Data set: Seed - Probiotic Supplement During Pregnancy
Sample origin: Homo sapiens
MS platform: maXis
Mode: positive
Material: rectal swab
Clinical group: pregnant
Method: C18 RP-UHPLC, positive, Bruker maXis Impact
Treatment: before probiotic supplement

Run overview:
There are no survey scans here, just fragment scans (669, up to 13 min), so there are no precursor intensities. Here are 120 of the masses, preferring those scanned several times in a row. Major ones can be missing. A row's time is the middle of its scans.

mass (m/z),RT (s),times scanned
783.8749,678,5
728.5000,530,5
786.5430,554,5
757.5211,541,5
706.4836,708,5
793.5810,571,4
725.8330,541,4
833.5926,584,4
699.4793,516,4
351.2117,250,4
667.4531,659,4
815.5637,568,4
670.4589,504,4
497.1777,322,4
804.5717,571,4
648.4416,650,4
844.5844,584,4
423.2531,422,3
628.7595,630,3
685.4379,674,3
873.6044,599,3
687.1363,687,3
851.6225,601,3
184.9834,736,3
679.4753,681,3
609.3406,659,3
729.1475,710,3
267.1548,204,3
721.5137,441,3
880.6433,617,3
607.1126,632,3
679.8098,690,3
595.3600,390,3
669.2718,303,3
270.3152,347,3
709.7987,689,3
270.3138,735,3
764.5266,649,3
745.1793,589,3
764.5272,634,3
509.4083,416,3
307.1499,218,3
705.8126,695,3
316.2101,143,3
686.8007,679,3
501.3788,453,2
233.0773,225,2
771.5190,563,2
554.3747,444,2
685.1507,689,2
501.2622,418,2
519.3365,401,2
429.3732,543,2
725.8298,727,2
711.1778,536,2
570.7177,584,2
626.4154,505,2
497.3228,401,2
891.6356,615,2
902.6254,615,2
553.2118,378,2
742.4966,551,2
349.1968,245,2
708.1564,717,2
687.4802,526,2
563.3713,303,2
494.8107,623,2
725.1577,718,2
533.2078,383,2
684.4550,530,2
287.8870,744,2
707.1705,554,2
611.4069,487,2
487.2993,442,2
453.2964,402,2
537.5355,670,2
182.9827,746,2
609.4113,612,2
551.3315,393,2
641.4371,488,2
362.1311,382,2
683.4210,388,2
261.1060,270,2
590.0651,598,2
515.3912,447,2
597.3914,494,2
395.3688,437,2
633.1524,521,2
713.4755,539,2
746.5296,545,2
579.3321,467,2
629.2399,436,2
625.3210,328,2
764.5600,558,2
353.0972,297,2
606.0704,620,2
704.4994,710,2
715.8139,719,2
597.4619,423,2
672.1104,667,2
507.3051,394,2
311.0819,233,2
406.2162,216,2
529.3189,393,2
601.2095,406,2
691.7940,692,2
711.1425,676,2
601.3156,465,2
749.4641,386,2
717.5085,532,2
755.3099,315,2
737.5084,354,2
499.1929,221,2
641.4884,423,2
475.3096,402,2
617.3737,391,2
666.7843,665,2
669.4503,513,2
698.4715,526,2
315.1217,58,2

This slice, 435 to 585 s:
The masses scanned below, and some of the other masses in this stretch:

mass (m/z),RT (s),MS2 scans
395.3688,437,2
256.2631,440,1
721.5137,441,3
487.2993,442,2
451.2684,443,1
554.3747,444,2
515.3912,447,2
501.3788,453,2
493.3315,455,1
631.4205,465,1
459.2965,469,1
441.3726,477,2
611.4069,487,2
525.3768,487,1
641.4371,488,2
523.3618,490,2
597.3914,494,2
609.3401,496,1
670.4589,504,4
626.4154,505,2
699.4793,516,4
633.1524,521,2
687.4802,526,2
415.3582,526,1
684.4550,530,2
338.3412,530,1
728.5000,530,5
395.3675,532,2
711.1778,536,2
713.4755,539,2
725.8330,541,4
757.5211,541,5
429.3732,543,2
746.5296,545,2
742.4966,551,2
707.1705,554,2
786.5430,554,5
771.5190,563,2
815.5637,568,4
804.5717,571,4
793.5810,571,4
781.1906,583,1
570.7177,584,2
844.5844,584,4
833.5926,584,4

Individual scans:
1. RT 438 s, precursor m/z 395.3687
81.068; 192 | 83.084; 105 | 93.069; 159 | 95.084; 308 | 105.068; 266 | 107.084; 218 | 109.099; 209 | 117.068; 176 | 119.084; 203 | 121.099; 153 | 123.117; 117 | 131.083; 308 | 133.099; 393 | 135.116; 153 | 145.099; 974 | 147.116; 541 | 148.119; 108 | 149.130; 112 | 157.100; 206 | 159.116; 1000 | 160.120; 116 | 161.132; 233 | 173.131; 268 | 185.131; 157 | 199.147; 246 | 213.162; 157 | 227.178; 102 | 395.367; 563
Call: Ion formula probably C29H47+. Estimated probability 0.88. Likely class: Steroids and steroid derivatives.
Chance of each structure: Ikshusterol, CCC(CCC(C)C1CCC2C3C(O)C=C4CC(O)CCC4(C)C3CCC12C)C(C)C as [M+H-2H2O]+, p=0.19; Stigmast-4-ene-3,6-diol, CCC(CCC(C)C1CCC2C3CC(O)C4=CC(O)CCC4(C)C3CCC12C)C(C)C as [M+H-2H2O]+, p=0.04; CCC(CCC(C)C1CCC2C3C=CC4=CC=CCC4(C)C3CCC12C)C(C)C as [M+H]+, p=0.04; not listed, p=0.73
Peaks: 83.084: C6H11+; 93.069: C7H9+; 95.084: C7H11+; 105.068: C8H9+; 117.068: C9H9+; 119.084: C9H11+; 123.117: C9H15+; 135.116: C10H15+; 147.116: C11H15+; 157.100: C12H13+; 159.116: C12H15+; 161.132: C12H17+; 173.131: C13H17+; 185.131: C14H17+; 199.147: C15H19+; 213.162: C16H21+; 227.178: C17H23+; 395.367: C29H47+ (precursor)

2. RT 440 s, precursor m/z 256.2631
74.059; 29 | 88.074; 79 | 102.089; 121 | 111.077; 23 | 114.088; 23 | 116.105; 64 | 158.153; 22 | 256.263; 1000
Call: The ion is C16H34NO+. Estimated probability 1.00. Likely class: Fatty Acyls.
Peaks: 74.059: C3H8NO+; 88.074: C4H10NO+; 116.105: C6H14NO+; 158.153: C9H20NO+; 256.263: C16H34NO+ (precursor)

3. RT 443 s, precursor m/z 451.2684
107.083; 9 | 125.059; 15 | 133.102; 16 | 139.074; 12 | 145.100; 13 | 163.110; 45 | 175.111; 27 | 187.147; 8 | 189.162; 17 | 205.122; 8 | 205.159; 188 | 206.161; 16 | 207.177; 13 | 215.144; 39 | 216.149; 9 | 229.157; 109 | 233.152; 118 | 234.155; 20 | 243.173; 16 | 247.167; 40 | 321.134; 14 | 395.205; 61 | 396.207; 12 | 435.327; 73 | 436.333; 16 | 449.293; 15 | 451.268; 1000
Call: Mass differences fit C4H8 to 395.205. Tentative formulas, best first: C23H40NaO7+ 0.11. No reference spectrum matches.

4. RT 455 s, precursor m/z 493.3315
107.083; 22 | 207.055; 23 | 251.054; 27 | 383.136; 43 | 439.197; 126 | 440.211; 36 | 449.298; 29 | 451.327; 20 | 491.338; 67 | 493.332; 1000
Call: Ion formula probably C30H46NaO4+. This ion alone may not settle the call.

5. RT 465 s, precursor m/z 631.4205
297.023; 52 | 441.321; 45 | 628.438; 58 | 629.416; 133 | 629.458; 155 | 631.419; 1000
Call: Ion formula probably C35H60NaO8+. This ion alone may not settle the call.

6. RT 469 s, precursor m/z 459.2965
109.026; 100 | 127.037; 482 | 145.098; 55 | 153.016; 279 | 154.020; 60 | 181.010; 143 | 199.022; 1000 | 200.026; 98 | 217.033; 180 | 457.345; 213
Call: Likely formula C24H42O8 ([M+H]+, ion C24H43O8+). Much of the strong signal is not assigned to this ion.

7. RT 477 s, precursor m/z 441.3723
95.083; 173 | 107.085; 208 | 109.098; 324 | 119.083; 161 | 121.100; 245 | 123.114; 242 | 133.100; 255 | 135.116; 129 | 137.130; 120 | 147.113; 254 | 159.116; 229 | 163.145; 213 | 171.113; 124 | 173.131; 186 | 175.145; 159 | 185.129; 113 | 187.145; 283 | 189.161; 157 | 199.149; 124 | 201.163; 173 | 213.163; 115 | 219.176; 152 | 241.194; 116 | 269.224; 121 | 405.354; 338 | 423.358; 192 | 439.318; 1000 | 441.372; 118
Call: The ion is C30H49O2+. This scan alone may not settle the call.

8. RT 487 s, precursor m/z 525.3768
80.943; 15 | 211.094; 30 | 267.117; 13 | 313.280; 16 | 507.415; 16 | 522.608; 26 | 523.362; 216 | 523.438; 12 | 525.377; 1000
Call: Likely formula C28H54O7 ([M+Na]+, ion C28H54NaO7+).

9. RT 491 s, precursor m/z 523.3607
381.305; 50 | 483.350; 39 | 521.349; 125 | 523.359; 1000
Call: Ion formula probably C28H52NaO7+. This scan alone may not settle the call.

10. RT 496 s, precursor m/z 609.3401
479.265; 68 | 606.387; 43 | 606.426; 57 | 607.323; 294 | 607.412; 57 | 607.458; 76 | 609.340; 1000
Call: Ion formula probably C34H50NaO8+.

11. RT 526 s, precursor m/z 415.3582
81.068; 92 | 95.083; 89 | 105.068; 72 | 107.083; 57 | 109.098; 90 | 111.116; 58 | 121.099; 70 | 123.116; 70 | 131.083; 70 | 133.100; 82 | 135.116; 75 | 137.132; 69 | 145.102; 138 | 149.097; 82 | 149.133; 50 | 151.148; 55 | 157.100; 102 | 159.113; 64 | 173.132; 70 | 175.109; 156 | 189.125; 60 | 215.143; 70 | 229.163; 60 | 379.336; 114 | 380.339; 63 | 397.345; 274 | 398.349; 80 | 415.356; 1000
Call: Likely formula C28H46O2 ([M+H]+, ion C28H47O2+). Estimated probability 0.80. Likely class: Steroids and steroid derivatives.
Chance of each structure for C28H46O2 [M+H]+: CC(C)C(C)CCC(C)C1CCC2C3C(C=O)=C4CC(O)CCC4(C)C3CCC12C, p=0.17; 7-Ketocampesterol, CC(C)C(C)CCC(C)C1CCC2C3C(=O)C=C4CC(O)CCC4(C)C3CCC12C, p=0.12; CCC(CCCC1CCC2C3C(=O)C=C4CC(O)CCC4(C)C3CCC12C)C(C)C, p=0.03; not listed, p=0.68
Peaks: 81.068: C6H9+; 111.116: C8H15+; 123.116: C9H15+; 133.100: C10H13+; 135.116: C10H15+; 137.132: C10H17+; 145.102: C11H13+; 149.097: C10H13O+; 149.133: C11H17+; 151.148: C11H19+; 157.100: C12H13+; 173.132: C13H17+; 215.143: C15H19O+; 379.336: C28H43+; 397.345: C28H45O+; 415.356: C28H47O2+ (precursor)

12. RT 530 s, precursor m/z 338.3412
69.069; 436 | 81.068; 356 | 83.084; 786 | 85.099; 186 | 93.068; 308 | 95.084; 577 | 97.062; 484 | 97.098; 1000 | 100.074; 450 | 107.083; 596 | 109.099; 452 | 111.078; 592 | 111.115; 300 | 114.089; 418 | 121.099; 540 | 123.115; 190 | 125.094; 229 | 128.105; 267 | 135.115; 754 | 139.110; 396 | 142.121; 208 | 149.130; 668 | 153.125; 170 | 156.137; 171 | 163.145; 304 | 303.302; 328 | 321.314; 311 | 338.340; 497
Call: The ion is C22H44NO+. This scan alone may not settle the call. Much of the strong signal is not assigned to this ion.

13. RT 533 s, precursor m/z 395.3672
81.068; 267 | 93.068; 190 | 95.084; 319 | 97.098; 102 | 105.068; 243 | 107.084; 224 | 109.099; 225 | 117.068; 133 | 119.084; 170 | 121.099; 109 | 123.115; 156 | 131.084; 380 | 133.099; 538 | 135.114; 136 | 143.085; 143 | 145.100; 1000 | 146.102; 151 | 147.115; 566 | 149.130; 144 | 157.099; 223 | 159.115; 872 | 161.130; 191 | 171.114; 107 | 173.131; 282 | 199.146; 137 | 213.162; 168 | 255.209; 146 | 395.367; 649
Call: Ion formula probably C29H47+. Estimated probability 0.88. Likely class: Steroids and steroid derivatives.
Chance of each structure: Ikshusterol, CCC(CCC(C)C1CCC2C3C(O)C=C4CC(O)CCC4(C)C3CCC12C)C(C)C as [M+H-2H2O]+, p=0.19; Stigmast-4-ene-3,6-diol, CCC(CCC(C)C1CCC2C3CC(O)C4=CC(O)CCC4(C)C3CCC12C)C(C)C as [M+H-2H2O]+, p=0.04; CCC(CCC(C)C1CCC2C3C=CC4=CC=CCC4(C)C3CCC12C)C(C)C as [M+H]+, p=0.04; not listed, p=0.73
Peaks: 81.068: C6H9+; 95.084: C7H11+; 107.084: C8H11+; 117.068: C9H9+; 119.084: C9H11+; 131.084: C10H11+; 143.085: C11H11+; 145.100: C11H13+; 159.115: C12H15+; 173.131: C13H17+; 213.162: C16H21+; 255.209: C19H27+; 395.367: C29H47+ (precursor)

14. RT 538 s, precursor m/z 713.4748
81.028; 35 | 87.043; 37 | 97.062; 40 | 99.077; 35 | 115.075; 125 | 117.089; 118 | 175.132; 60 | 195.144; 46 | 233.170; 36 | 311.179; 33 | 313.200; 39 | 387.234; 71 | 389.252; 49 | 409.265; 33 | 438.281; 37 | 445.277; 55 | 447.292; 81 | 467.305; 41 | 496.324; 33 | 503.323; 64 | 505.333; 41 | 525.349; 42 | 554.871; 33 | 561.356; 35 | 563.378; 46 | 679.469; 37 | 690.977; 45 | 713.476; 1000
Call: By mass alone: 87.043 C4H7O2+. Formula: undetermined. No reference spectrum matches.

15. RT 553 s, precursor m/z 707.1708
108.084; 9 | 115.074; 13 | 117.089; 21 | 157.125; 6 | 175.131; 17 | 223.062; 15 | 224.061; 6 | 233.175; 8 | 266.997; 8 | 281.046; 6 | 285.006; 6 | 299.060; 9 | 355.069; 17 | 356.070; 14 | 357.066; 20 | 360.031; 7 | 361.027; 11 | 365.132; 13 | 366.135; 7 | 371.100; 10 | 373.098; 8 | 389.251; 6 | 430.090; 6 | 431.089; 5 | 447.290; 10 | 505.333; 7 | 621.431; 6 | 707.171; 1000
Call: Reads as siloxane background ion. This scan alone may not settle the call. Estimated probability 0.93.

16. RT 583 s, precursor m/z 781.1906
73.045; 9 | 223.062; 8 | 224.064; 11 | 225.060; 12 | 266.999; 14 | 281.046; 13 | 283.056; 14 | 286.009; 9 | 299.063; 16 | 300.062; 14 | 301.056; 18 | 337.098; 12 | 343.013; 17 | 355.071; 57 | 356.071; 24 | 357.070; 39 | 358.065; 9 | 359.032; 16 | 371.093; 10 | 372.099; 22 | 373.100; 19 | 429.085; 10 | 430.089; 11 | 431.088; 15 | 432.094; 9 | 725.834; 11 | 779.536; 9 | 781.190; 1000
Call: Reads as siloxane background ion. This scan alone may not settle the call. Estimated probability 0.93.

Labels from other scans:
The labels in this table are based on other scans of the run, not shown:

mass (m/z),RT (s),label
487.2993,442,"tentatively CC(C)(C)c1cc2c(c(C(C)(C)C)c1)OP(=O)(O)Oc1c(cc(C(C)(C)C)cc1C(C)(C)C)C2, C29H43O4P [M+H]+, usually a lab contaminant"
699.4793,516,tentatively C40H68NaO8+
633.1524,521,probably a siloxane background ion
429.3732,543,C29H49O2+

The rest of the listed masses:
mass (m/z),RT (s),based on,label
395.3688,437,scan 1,tentatively C29H47+
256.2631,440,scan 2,C16H34NO+
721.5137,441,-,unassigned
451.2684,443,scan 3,unassigned
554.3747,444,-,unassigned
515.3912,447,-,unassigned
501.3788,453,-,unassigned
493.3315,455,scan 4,tentatively C30H46NaO4+
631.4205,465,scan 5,tentatively C35H60NaO8+
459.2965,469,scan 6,probably C24H42O8 [M+H]+ (the spectrum may be mixed)
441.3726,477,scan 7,probably C30H49O2+
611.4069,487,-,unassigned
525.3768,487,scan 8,probably C28H54O7 [M+Na]+
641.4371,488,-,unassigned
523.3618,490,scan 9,tentatively C28H52NaO7+
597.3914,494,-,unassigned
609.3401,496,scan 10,tentatively C34H50NaO8+
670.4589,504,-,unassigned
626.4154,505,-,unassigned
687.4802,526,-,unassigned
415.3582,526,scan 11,probably C28H46O2 [M+H]+
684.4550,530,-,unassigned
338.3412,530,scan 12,probably C22H44NO+ (the spectrum may be mixed)
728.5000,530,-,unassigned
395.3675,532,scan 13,tentatively C29H47+
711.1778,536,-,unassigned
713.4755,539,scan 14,unassigned
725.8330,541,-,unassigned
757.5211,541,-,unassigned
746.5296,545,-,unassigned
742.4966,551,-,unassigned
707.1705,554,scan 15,probably a siloxane background ion
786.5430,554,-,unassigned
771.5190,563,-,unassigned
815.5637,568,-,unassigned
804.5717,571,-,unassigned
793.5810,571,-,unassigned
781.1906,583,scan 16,probably a siloxane background ion
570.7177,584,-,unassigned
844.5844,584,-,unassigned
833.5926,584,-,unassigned